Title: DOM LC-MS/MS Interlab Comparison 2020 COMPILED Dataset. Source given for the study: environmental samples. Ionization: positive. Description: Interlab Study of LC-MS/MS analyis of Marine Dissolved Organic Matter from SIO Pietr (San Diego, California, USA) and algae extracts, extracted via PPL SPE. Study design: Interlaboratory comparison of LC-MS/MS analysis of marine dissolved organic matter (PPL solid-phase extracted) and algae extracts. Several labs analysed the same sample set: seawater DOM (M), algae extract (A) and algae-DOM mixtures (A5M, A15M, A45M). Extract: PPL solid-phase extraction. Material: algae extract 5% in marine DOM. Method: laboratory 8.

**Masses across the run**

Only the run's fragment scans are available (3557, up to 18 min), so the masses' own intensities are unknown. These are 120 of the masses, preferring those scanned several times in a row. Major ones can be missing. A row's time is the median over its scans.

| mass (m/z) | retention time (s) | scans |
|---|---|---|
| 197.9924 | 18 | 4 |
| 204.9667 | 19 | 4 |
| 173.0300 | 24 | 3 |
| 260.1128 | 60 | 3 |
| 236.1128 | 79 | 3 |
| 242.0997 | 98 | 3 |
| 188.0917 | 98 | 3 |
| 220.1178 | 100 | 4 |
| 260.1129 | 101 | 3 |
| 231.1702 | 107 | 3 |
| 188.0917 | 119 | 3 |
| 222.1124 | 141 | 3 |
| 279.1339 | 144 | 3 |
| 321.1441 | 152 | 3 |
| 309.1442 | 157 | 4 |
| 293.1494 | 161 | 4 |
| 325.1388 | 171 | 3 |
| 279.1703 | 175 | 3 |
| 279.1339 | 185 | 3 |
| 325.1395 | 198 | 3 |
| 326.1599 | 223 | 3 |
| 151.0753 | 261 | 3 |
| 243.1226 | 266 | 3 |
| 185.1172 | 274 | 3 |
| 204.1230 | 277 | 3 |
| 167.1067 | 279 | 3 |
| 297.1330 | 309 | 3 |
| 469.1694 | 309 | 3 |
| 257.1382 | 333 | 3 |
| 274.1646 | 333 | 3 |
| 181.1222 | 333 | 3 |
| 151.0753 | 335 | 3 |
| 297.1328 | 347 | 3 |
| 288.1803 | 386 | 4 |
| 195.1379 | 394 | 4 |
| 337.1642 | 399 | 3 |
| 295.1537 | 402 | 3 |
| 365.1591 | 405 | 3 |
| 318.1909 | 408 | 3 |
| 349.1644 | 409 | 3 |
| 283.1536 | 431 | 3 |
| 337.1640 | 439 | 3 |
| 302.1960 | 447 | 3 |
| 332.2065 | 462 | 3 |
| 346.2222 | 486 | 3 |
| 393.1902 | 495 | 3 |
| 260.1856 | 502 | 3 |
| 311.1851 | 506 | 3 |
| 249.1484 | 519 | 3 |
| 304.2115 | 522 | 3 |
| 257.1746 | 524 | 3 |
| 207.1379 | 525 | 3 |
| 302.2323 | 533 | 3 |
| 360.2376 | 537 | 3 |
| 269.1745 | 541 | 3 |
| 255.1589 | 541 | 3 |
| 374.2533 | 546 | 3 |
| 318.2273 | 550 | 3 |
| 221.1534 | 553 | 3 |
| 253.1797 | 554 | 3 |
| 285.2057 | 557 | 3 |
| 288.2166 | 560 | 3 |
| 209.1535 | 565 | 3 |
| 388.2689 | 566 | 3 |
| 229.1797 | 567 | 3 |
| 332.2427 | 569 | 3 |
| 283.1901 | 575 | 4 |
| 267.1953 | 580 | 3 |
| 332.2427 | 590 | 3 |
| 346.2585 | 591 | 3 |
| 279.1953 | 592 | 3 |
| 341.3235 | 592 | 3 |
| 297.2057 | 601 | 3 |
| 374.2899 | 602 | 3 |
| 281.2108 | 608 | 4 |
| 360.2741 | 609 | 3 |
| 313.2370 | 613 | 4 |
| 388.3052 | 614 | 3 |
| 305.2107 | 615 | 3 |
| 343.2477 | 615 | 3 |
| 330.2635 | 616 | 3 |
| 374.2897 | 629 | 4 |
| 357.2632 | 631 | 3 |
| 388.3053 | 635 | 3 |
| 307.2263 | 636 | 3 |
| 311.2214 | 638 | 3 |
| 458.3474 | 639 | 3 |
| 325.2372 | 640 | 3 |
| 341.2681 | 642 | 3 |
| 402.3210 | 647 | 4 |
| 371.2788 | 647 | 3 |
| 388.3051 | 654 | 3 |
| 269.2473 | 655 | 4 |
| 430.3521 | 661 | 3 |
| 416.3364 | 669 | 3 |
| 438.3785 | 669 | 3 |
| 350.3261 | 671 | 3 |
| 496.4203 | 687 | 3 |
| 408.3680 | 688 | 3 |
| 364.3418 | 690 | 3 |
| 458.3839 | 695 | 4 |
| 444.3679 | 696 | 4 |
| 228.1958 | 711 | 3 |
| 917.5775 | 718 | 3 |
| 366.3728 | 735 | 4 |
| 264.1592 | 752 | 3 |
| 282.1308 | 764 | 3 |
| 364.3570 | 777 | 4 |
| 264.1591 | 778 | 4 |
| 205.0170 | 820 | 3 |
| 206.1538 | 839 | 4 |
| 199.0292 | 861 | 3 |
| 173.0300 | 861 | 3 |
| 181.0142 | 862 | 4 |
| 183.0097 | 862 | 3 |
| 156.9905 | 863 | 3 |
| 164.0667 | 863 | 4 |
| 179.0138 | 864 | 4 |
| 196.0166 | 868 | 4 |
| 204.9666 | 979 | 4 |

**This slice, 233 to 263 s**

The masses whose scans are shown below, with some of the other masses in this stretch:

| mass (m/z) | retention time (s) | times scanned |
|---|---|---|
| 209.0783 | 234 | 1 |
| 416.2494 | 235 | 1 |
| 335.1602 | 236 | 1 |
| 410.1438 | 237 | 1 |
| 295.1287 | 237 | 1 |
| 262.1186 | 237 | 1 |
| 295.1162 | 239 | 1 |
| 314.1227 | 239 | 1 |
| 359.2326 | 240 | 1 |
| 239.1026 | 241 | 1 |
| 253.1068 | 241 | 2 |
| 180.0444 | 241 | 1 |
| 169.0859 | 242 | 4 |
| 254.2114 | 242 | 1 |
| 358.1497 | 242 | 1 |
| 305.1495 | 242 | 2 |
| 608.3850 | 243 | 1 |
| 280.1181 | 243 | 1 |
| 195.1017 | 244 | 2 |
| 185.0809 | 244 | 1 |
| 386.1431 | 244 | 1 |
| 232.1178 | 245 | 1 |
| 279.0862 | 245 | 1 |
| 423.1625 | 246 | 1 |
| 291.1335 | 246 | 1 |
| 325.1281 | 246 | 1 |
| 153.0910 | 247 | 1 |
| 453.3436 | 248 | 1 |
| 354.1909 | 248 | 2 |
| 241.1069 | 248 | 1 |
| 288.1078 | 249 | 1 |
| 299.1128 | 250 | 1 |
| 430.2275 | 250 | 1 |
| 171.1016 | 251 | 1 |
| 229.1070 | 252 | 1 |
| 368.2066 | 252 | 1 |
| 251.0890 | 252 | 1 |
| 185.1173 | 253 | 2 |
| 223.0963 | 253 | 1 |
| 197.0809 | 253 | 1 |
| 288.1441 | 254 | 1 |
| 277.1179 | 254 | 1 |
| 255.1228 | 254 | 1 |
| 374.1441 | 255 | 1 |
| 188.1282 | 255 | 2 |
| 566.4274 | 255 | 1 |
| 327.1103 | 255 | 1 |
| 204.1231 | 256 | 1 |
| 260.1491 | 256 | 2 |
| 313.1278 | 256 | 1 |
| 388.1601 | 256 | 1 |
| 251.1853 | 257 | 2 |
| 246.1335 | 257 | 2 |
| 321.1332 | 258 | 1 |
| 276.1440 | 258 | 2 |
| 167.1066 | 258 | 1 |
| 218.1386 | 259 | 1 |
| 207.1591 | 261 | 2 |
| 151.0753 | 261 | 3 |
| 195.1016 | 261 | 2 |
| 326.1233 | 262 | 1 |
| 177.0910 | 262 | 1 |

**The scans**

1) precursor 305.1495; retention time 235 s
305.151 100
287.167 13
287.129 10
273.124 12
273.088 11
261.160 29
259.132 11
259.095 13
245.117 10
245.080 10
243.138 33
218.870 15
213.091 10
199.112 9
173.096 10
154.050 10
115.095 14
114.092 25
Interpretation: Best ion formula, uncertain: C16H21N2O4+.
Candidates for C16H20N2O4 [M+H]+, with the chance of each: Tomaymycin, CC=C1CC2C(OC)Nc3cc(O)c(OC)cc3C(=O)N2C1, p=0.16; not listed, p=0.84
Assigned peaks: 114.092 C6H12NO+; 154.050 C7H8NO3+; 173.096 C12H13O+; 199.112 C14H15O+; 213.091 C14H13O2+ loss of C2H8N2O2; 245.080 C14H13O4+ loss of C2H8N2; 261.160 C15H21N2O2+ loss of CO2; 273.124 C15H17N2O3+ loss of CH4O; 305.151 C16H21N2O4+ precursor

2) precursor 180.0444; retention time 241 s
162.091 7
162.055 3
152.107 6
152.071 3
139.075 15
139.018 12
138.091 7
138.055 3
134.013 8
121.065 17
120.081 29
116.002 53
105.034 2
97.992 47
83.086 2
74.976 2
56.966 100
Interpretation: Reads as calcium adduct ion (CaC6H10N3O+).

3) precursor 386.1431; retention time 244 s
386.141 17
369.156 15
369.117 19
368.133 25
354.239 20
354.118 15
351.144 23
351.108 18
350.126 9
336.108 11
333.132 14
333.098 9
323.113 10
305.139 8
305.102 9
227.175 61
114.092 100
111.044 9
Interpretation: Best ion formula, uncertain: C17H29BrN3O2+.
Assigned peaks: 111.044 C6H7O2+; 114.092 C6H12NO+; 227.175 C12H23N2O2+; 323.113 C16H24BrN2+ loss of CH5NO2; 333.098 C17H22BrN2+ loss of 2 H2O + NH3; 336.108 C16H23BrN3+; 351.108 C17H24BrN2O+ loss of H2O + NH3; 354.118 C16H25BrN3O+ loss of CH4O; 368.133 C17H27BrN3O+ loss of H2O; 369.117 C17H26BrN2O2+ loss of NH3; 386.141 C17H29BrN3O2+ precursor

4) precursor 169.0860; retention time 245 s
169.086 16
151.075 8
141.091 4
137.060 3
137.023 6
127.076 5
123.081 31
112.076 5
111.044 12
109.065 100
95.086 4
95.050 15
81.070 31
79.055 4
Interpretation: C9H13O3+; most likely C9H12O3 as [M+H]+. No structure assigned.
Candidates for C9H12O3 [M+H]+, with the chance of each: 3-methyl-2-(3-oxobutyl)-2H-furan-5-one, CC(=O)CCC1OC(=O)C=C1C, p=0.40; 3,5-dimethyl-5-(2-oxopropyl)furan-2-one, CC(=O)CC1(C)C=C(C)C(=O)O1, p=0.10; CC(=O)CCC1=C(C)COC1=O (in silico), p=0.05; not listed, p=0.45
Assigned peaks: 81.070 C6H9+ loss of C3H4O3; 95.050 C6H7O+ loss of C3H6O2; 95.086 C7H11+ loss of C2H2O3; 109.065 C7H9O+ loss of C2H4O2; 111.044 C6H7O2+ loss of C3H6O; 123.081 C8H11O+ loss of CH2O2; 127.076 C7H11O2+ loss of C2H2O; 141.091 C8H13O2+ loss of CO; 151.075 C9H11O2+ loss of H2O; 169.086 C9H13O3+ precursor

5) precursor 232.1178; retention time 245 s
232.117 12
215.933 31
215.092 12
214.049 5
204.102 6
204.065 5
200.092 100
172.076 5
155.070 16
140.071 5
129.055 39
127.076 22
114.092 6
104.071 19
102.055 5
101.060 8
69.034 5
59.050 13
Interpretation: C10H18NO5+; most likely C10H17NO5 as [M+H]+. No structure assigned. Likely class: Carboxylic acids and derivatives.
Assigned peaks: 59.050 C3H7O+; 69.034 C4H5O+; 101.060 C5H9O2+; 102.055 C4H8NO2+; 104.071 C4H10NO2+; 114.092 C6H12NO+; 127.076 C7H11O2+; 129.055 C6H9O3+; 140.071 C7H10NO2+ loss of C3H8O3; 155.070 C8H11O3+ loss of C2H7NO2; 200.092 C9H14NO4+ loss of CH4O; 215.092 C10H15O5+ loss of NH3; 232.117 C10H18NO5+ precursor

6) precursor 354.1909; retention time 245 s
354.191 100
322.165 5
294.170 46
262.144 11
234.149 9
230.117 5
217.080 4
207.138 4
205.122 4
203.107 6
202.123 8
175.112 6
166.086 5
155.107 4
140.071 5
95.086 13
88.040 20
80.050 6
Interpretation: C18H28NO6+; most likely C18H27NO6 as [M+H]+. No structure assigned.
Candidates for C18H27NO6 [M+H]+, with the chance of each: COC(=O)CC1C(C(C)=CC=CC(C)C(=O)OC)CNC1C(=O)OC (in silico), p=0.14; not listed, p=0.86
Assigned peaks: 80.050 C5H6N+; 88.040 C3H6NO2+; 95.086 C7H11+; 140.071 C7H10NO2+; 155.107 C9H15O2+; 166.086 C9H12NO2+; 175.112 C12H15O+; 202.123 C13H16NO+; 203.107 C13H15O2+; 205.122 C13H17O2+; 207.138 C13H19O2+; 234.149 C14H20NO2+; 262.144 C15H20NO3+ loss of C3H8O3; 294.170 C16H24NO4+ loss of C2H4O2; 322.165 C17H24NO5+ loss of CH4O; 354.191 C18H28NO6+ precursor

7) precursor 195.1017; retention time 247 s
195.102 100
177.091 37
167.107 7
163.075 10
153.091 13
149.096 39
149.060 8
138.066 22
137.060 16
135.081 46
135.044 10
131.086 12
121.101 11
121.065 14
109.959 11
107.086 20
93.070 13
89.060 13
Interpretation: Composition C11H15O3+; not identified further.
Assigned peaks: 93.070 C7H9+; 107.086 C8H11+ loss of C3H4O3; 121.065 C8H9O+ loss of C3H6O2; 121.101 C9H13+ loss of C2H2O3; 131.086 C10H11+ loss of CH2O2 + H2O; 135.044 C8H7O2+ loss of C3H8O; 135.081 C9H11O+ loss of C2H4O2; 137.060 C8H9O2+ loss of C3H6O; 149.060 C9H9O2+ loss of C2H6O; 149.096 C10H13O+ loss of CH2O2; 153.091 C9H13O2+ loss of C2H2O; 163.075 C10H11O2+ loss of CH4O; 167.107 C10H15O2+ loss of CO; 177.091 C11H13O2+ loss of H2O; 195.102 C11H15O3+ precursor

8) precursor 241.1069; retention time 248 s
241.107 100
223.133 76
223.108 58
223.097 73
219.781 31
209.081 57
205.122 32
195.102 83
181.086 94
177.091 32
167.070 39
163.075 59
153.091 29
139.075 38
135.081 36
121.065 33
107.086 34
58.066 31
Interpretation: C12H17O5+; most likely C12H16O5 as [M+H]+. No structure assigned.
Assigned peaks: 107.086 C8H11+; 121.065 C8H9O+; 135.081 C9H11O+; 139.075 C8H11O2+; 153.091 C9H13O2+ loss of C3H4O3; 163.075 C10H11O2+ loss of C2H6O3; 167.070 C9H11O3+ loss of C3H6O2; 177.091 C11H13O2+ loss of CH2O2 + H2O; 181.086 C10H13O3+ loss of C2H4O2; 195.102 C11H15O3+ loss of CH2O2; 209.081 C11H13O4+ loss of CH4O; 223.097 C12H15O4+ loss of H2O; 241.107 C12H17O5+ precursor

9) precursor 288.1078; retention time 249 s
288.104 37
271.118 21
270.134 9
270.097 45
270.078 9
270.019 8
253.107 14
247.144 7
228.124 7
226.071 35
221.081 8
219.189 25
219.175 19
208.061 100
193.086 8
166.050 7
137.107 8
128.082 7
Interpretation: Best ion formula, uncertain: C12H18NO7+.
Assigned peaks: 166.050 C8H8NO3+; 193.086 C11H13O3+ loss of CH5NO4; 208.061 C10H10NO4+; 226.071 C10H12NO5+ loss of C2H6O2; 270.097 C12H16NO6+ loss of H2O

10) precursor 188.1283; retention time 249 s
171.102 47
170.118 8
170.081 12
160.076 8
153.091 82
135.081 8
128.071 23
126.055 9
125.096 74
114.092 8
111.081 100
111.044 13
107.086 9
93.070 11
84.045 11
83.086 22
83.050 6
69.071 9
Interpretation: Composition C9H18NO3+; not identified further.
Assigned peaks: 69.071 C5H9+; 83.050 C5H7O+; 83.086 C6H11+; 93.070 C7H9+; 107.086 C8H11+; 111.044 C6H7O2+; 111.081 C7H11O+ loss of C2H7NO2; 125.096 C8H13O+ loss of CH5NO2; 135.081 C9H11O+ loss of 2 H2O + NH3; 153.091 C9H13O2+ loss of H2O + NH3; 170.118 C9H16NO2+ loss of H2O; 171.102 C9H15O3+ loss of NH3

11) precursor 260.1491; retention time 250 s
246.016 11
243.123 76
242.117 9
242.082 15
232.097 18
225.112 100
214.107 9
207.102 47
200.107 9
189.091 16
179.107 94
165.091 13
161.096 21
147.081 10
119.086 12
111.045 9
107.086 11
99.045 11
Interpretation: Composition C12H22NO5+; not identified further.
Assigned peaks: 99.045 C5H7O2+; 107.086 C8H11+; 111.045 C6H7O2+; 119.086 C9H11+; 147.081 C10H11O+; 161.096 C11H13O+; 165.091 C10H13O2+; 179.107 C11H15O2+; 189.091 C12H13O2+; 207.102 C12H15O3+ loss of 2 H2O + NH3; 225.112 C12H17O4+ loss of H2O + NH3; 243.123 C12H19O5+ loss of NH3

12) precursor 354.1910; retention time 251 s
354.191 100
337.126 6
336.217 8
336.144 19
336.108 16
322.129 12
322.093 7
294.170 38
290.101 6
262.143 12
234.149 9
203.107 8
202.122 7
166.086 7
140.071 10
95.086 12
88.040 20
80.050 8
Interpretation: Best ion formula, uncertain: C18H28NO6+.
Assigned peaks: 80.050 C5H6N+; 88.040 C3H6NO2+; 95.086 C7H11+; 140.071 C7H10NO2+; 166.086 C9H12NO2+; 202.122 C13H16NO+; 203.107 C13H15O2+; 234.149 C14H20NO2+; 262.143 C15H20NO3+ loss of C3H8O3; 294.170 C16H24NO4+ loss of C2H4O2; 354.191 C18H28NO6+ precursor

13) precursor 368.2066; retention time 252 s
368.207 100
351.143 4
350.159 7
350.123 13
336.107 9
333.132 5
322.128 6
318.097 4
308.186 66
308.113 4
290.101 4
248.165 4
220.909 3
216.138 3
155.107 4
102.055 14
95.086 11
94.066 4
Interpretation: C19H30NO6+; most likely C19H29NO6 as [M+H]+. No structure assigned.
Assigned peaks: 94.066 C6H8N+; 95.086 C7H11+; 102.055 C4H8NO2+; 155.107 C9H15O2+; 216.138 C14H18NO+; 248.165 C15H22NO2+; 308.186 C17H26NO4+ loss of C2H4O2; 368.207 C19H30NO6+ precursor

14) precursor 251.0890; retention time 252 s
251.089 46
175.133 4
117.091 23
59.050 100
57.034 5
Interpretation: Best ion formula, uncertain: C11H16NaO5+. This ion alone may not settle the call.
Assigned peaks: 57.034 C3H5O+; 59.050 C3H7O+; 117.091 C6H13O2+; 251.089 C11H16NaO5+ precursor

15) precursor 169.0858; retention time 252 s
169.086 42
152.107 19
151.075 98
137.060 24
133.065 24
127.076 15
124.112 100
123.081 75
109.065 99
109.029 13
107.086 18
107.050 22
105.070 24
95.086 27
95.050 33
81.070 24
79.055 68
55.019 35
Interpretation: Composition C9H13O3+; not identified further.
Candidates for C9H12O3 [M+H]+, with the chance of each: 3-methyl-2-(3-oxobutyl)-2H-furan-5-one, CC(=O)CCC1OC(=O)C=C1C, p=0.09; Epoxyoxophorone, CC1(C)CC(=O)C2OC2(C)C1=O, p=0.04; 2-(3-oxobutyl)cyclopentane-1,3-dione, CC(=O)CCC1C(=O)CCC1=O, p=0.03; CC(=O)CCC1=C(C)COC1=O (in silico), p=0.03; not listed, p=0.81
Assigned peaks: 55.019 C3H3O+; 79.055 C6H7+ loss of C3H6O3; 81.070 C6H9+ loss of C3H4O3; 95.050 C6H7O+ loss of C3H6O2; 95.086 C7H11+ loss of C2H2O3; 105.070 C8H9+ loss of CH2O2 + H2O; 107.050 C7H7O+ loss of C2H6O2; 107.086 C8H11+ loss of CH2O3; 109.029 C6H5O2+ loss of C3H8O; 109.065 C7H9O+ loss of C2H4O2; 123.081 C8H11O+ loss of CH2O2; 127.076 C7H11O2+ loss of C2H2O; 133.065 C9H9O+ loss of 2 H2O; 137.060 C8H9O2+ loss of CH4O; 151.075 C9H11O2+ loss of H2O; 169.086 C9H13O3+ precursor

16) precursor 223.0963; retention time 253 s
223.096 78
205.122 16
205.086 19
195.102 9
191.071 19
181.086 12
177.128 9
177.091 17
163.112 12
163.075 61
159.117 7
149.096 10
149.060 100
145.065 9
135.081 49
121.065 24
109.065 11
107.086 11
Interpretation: Composition C12H15O4+; not identified further.
Assigned peaks: 107.086 C8H11+; 109.065 C7H9O+; 121.065 C8H9O+; 135.081 C9H11O+ loss of C3H4O3; 145.065 C10H9O+ loss of C2H6O3; 149.060 C9H9O2+ loss of C3H6O2; 149.096 C10H13O+ loss of C2H2O3; 163.075 C10H11O2+ loss of C2H4O2; 177.091 C11H13O2+ loss of CH2O2; 181.086 C10H13O3+ loss of C2H2O; 191.071 C11H11O3+ loss of CH4O; 195.102 C11H15O3+ loss of CO; 205.086 C12H13O3+ loss of H2O; 223.096 C12H15O4+ precursor

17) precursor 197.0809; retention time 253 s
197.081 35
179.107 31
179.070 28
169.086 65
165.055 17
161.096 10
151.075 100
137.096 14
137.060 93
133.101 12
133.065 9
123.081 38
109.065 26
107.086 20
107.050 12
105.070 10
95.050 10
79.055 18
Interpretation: Composition C10H13O4+; not identified further.
Assigned peaks: 79.055 C6H7+; 95.050 C6H7O+; 105.070 C8H9+ loss of C2H4O4; 107.050 C7H7O+ loss of C3H6O3; 107.086 C8H11+ loss of C2H2O4; 109.065 C7H9O+ loss of C3H4O3; 123.081 C8H11O+ loss of C2H2O3; 133.065 C9H9O+ loss of CH2O2 + H2O; 137.060 C8H9O2+ loss of C2H4O2; 151.075 C9H11O2+ loss of CH2O2; 165.055 C9H9O3+ loss of CH4O; 169.086 C9H13O3+ loss of CO; 179.070 C10H11O3+ loss of H2O; 197.081 C10H13O4+ precursor

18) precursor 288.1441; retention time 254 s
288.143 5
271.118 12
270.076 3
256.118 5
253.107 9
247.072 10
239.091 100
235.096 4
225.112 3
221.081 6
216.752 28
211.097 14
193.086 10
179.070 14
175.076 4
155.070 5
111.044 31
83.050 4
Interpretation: C13H22NO6+; most likely C13H18O6 as [M+NH4]+. No structure assigned.
Assigned peaks: 111.044 C6H7O2+; 155.070 C8H11O3+; 175.076 C11H11O2+; 179.070 C10H11O3+; 193.086 C11H13O3+; 211.097 C11H15O4+ loss of C2H7NO2; 221.081 C12H13O4+; 239.091 C12H15O5+; 253.107 C13H17O5+ loss of H2O + NH3; 256.118 C12H18NO5+ loss of CH4O; 271.118 C13H19O6+ loss of NH3; 288.143 C13H22NO6+ precursor

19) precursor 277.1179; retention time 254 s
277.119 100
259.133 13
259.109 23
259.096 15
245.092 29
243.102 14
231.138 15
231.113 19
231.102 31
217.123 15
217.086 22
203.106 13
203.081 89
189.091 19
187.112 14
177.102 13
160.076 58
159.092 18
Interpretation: C14H17N2O4+; most likely C14H16N2O4 as [M+H]+. No structure assigned.
Candidates for C14H16N2O4 [M+H]+, with the chance of each: COC(=O)CC(=O)NCCc1c[nH]c2ccc(O)cc12 (in silico), p=0.08; Bufobutanoic Acid, O=C(O)CCC(=O)NCCc1c[nH]c2ccc(O)cc12, p=0.08; not listed, p=0.84
Assigned peaks: 159.092 C10H11N2+; 160.076 C10H10NO+; 177.102 C10H13N2O+; 187.112 C13H15O+ loss of CH2N2O3; 189.091 C12H13O2+ loss of C2H4N2O2; 203.081 C11H11N2O2+ loss of C3H6O2; 203.106 C13H15O2+ loss of CH2N2O2; 217.086 C13H13O3+ loss of CH4N2O; 231.113 C13H15N2O2+ loss of CH2O2; 245.092 C13H13N2O3+ loss of CH4O; 259.109 C14H15N2O3+ loss of H2O; 277.119 C14H17N2O4+ precursor

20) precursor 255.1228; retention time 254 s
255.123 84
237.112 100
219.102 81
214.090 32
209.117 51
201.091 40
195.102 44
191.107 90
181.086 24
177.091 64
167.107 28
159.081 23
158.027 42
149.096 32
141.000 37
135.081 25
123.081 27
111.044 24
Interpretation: C13H19O5+; most likely C13H18O5 as [M+H]+. No structure assigned.
Assigned peaks: 111.044 C6H7O2+; 123.081 C8H11O+; 135.081 C9H11O+; 149.096 C10H13O+; 159.081 C11H11O+; 167.107 C10H15O2+ loss of C3H4O3; 177.091 C11H13O2+ loss of C2H6O3; 181.086 C10H13O3+ loss of C3H6O2; 191.107 C12H15O2+ loss of CH2O2 + H2O; 195.102 C11H15O3+ loss of C2H4O2; 201.091 C13H13O2+ loss of 3 H2O; 209.117 C12H17O3+ loss of CH2O2; 219.102 C13H15O3+ loss of 2 H2O; 237.112 C13H17O4+ loss of H2O; 255.123 C13H19O5+ precursor

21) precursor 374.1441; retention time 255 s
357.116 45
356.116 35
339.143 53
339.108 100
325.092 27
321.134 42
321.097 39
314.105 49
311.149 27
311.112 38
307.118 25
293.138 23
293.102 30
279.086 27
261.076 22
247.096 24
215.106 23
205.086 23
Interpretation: Best ion formula, uncertain: C16H24NO9+.
Assigned peaks: 205.086 C12H13O3+; 215.106 C14H15O2+; 247.096 C14H15O4+; 261.076 C14H13O5+; 293.102 C15H17O6+; 321.097 C16H17O7+ loss of 2 H2O + NH3; 325.092 C15H17O8+; 339.108 C16H19O8+ loss of H2O + NH3

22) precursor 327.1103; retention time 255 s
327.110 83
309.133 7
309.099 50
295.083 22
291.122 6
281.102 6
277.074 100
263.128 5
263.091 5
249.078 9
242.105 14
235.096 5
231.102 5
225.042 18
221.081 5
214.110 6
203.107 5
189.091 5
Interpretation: C15H20ClN2O4+; most likely C15H19ClN2O4 as [M+H]+. No structure assigned.
Assigned peaks: 189.091 C12H13O2+; 203.107 C13H15O2+; 221.081 C12H13O4+; 225.042 C10H10ClN2O2+; 231.102 C14H15O3+ loss of CH5ClN2O; 235.096 C13H15O4+ loss of C2H5ClN2; 242.105 C14H14N2O2+•; 263.128 C15H19O4+ loss of HClN2; 277.074 C14H14ClN2O2+; 327.110 C15H20ClN2O4+ precursor

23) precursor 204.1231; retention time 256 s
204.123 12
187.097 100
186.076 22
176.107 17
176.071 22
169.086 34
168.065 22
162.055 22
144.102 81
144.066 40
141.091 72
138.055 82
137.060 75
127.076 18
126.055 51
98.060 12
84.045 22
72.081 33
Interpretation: Composition C9H18NO4+; not identified further.
Assigned peaks: 72.081 C4H10N+; 84.045 C4H6NO+; 98.060 C5H8NO+; 126.055 C6H8NO2+; 127.076 C7H11O2+ loss of C2H7NO2; 137.060 C8H9O2+; 138.055 C7H8NO2+; 141.091 C8H13O2+ loss of CH5NO2; 144.066 C6H10NO3+ loss of C3H8O; 144.102 C7H14NO2+ loss of C2H4O2; 169.086 C9H13O3+ loss of H2O + NH3; 187.097 C9H15O4+ loss of NH3; 204.123 C9H18NO4+ precursor

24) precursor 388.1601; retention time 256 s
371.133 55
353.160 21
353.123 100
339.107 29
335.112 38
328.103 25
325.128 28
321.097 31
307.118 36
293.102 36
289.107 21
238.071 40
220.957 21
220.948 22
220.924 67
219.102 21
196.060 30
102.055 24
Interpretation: Best ion formula, uncertain: C17H26NO9+.
Assigned peaks: 196.060 C9H10NO4+; 219.102 C13H15O3+; 238.071 C11H12NO5+; 289.107 C16H17O5+; 293.102 C15H17O6+; 307.118 C16H19O6+; 321.097 C16H17O7+; 325.128 C16H21O7+ loss of CH5NO2; 328.103 C14H18NO8+ loss of C3H8O; 335.112 C17H19O7+ loss of 2 H2O + NH3; 339.107 C16H19O8+; 353.123 C17H21O8+ loss of H2O + NH3

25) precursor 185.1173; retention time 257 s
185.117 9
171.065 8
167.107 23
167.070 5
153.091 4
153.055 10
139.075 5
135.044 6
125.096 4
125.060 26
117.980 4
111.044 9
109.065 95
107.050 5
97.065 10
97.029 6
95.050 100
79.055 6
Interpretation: C10H17O3+; most likely C10H16O3 as [M+H]+. No structure assigned.
Assigned peaks: 79.055 C6H7+; 95.050 C6H7O+ loss of C4H10O2; 97.029 C5H5O2+ loss of C5H12O; 97.065 C6H9O+ loss of C4H8O2; 107.050 C7H7O+; 109.065 C7H9O+ loss of C3H8O2; 111.044 C6H7O2+ loss of C4H10O; 125.060 C7H9O2+ loss of C3H8O; 125.096 C8H13O+ loss of C2H4O2; 139.075 C8H11O2+ loss of C2H6O; 153.091 C9H13O2+ loss of CH4O; 167.107 C10H15O2+ loss of H2O; 185.117 C10H17O3+ precursor

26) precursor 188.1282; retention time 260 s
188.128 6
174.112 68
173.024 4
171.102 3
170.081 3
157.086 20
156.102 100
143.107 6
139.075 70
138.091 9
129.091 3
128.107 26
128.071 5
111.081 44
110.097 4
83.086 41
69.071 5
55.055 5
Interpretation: C9H18NO3+; most likely C9H17NO3 as [M+H]+. No structure assigned. Likely class: Fatty Acyls.
Candidates for C9H17NO3 [M+H]+, with the chance of each: methyl 8-amino-8-oxooctanoate, COC(=O)CCCCCCC(N)=O, p=0.23; 9-amino-9-oxononanoic acid, NC(=O)CCCCCCCC(=O)O, p=0.04; not listed, p=0.73
Assigned peaks: 55.055 C4H7+; 69.071 C5H9+; 83.086 C6H11+; 111.081 C7H11O+ loss of C2H7NO2; 128.071 C6H10NO2+ loss of C3H8O; 128.107 C7H14NO+ loss of C2H4O2; 138.091 C8H12NO+; 139.075 C8H11O2+; 143.107 C8H15O2+ loss of CH3NO; 156.102 C8H14NO2+ loss of CH4O; 157.086 C8H13O3+ loss of CH5N; 174.112 C8H16NO3+ loss of CH2; 188.128 C9H18NO3+ precursor

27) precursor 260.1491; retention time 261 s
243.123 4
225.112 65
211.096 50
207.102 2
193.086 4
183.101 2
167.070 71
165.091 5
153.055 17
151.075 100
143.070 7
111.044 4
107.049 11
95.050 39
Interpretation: Composition C12H22NO5+; not identified further.
Assigned peaks: 95.050 C6H7O+; 107.049 C7H7O+; 143.070 C7H11O3+; 151.075 C9H11O2+; 165.091 C10H13O2+; 167.070 C9H11O3+; 211.096 C11H15O4+; 225.112 C12H17O4+ loss of H2O + NH3

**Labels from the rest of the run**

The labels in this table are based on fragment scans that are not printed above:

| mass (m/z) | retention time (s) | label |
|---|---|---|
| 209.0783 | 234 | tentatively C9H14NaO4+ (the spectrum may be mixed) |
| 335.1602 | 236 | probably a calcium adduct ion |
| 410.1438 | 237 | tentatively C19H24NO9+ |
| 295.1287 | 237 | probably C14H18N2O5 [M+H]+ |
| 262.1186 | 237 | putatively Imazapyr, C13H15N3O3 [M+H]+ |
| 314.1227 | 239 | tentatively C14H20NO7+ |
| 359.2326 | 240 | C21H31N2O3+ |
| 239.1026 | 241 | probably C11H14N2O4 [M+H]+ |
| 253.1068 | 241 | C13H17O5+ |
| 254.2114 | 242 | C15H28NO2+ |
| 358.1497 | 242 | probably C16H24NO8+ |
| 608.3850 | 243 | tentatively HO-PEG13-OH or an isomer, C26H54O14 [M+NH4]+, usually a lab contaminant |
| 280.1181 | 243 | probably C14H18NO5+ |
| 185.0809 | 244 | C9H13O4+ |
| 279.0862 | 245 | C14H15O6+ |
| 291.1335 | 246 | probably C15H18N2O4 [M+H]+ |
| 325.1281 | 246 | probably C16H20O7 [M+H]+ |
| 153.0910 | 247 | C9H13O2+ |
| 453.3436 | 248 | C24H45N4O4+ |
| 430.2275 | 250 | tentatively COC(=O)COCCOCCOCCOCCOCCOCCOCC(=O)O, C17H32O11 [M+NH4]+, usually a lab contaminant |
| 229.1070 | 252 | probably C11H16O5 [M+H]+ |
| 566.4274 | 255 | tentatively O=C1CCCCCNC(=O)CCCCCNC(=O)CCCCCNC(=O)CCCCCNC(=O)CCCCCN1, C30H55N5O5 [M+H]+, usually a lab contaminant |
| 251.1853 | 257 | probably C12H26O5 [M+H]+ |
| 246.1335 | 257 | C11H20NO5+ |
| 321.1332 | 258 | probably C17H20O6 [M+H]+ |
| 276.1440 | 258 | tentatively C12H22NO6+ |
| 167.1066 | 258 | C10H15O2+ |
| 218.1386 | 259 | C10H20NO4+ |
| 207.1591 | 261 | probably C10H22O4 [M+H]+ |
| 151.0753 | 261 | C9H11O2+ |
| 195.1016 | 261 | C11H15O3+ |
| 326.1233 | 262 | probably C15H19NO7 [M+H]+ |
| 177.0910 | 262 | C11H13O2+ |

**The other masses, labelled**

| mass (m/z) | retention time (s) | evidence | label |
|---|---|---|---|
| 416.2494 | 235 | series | probably an ethoxylated polymer, one of a series with steps of C2H4O |
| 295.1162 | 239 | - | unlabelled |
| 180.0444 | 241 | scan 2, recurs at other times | probably a calcium adduct ion (perhaps background, or a peak's tail) |
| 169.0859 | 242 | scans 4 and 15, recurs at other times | probably C9H12O3 [M+H]+ (perhaps background, or a peak's tail) |
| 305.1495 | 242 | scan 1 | tentatively C16H21N2O4+ |
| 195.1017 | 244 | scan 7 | C11H15O3+ |
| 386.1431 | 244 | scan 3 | tentatively C17H29BrN3O2+ |
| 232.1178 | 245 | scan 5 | probably C10H17NO5 [M+H]+ |
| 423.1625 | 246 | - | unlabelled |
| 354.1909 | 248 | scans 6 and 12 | probably C18H27NO6 [M+H]+ |
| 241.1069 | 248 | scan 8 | probably C12H16O5 [M+H]+ |
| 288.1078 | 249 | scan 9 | tentatively C12H18NO7+ |
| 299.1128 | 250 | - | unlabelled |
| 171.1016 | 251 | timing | probably [M+H-NH3]+ of the molecule that gives 188.1282 (C9H17NO3) |
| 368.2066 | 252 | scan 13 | probably C19H29NO6 [M+H]+ |
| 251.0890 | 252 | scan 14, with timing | probably [M+Na]+ of the molecule that gives 229.1070 (C11H16O5) |
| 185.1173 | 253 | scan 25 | probably C10H16O3 [M+H]+ |
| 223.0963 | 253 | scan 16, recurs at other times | C12H15O4+ (perhaps background, or a peak's tail) |
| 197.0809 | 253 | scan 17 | C10H13O4+ |
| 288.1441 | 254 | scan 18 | probably C13H18O6 [M+NH4]+ |
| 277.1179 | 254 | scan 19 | probably C14H16N2O4 [M+H]+ |
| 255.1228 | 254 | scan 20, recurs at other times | probably C13H18O5 [M+H]+ (perhaps background, or a peak's tail) |
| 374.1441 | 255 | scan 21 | tentatively C16H24NO9+ |
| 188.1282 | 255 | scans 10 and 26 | probably C9H17NO3 [M+H]+ |
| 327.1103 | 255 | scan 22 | probably C15H19ClN2O4 [M+H]+ |
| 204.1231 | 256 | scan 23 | C9H18NO4+ |
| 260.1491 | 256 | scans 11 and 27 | C12H22NO5+ |
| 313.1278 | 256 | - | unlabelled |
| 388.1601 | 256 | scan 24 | tentatively C17H26NO9+ |

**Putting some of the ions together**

- At 252 s, 2 masses probably come from one molecule, C11H16O5: 229.1070 [M+H]+ and 251.0890 [M+Na]+.
- At 255 s, 2 masses probably come from one molecule, C9H17NO3: 188.1282 [M+H]+ and 171.1016 [M+H-NH3]+.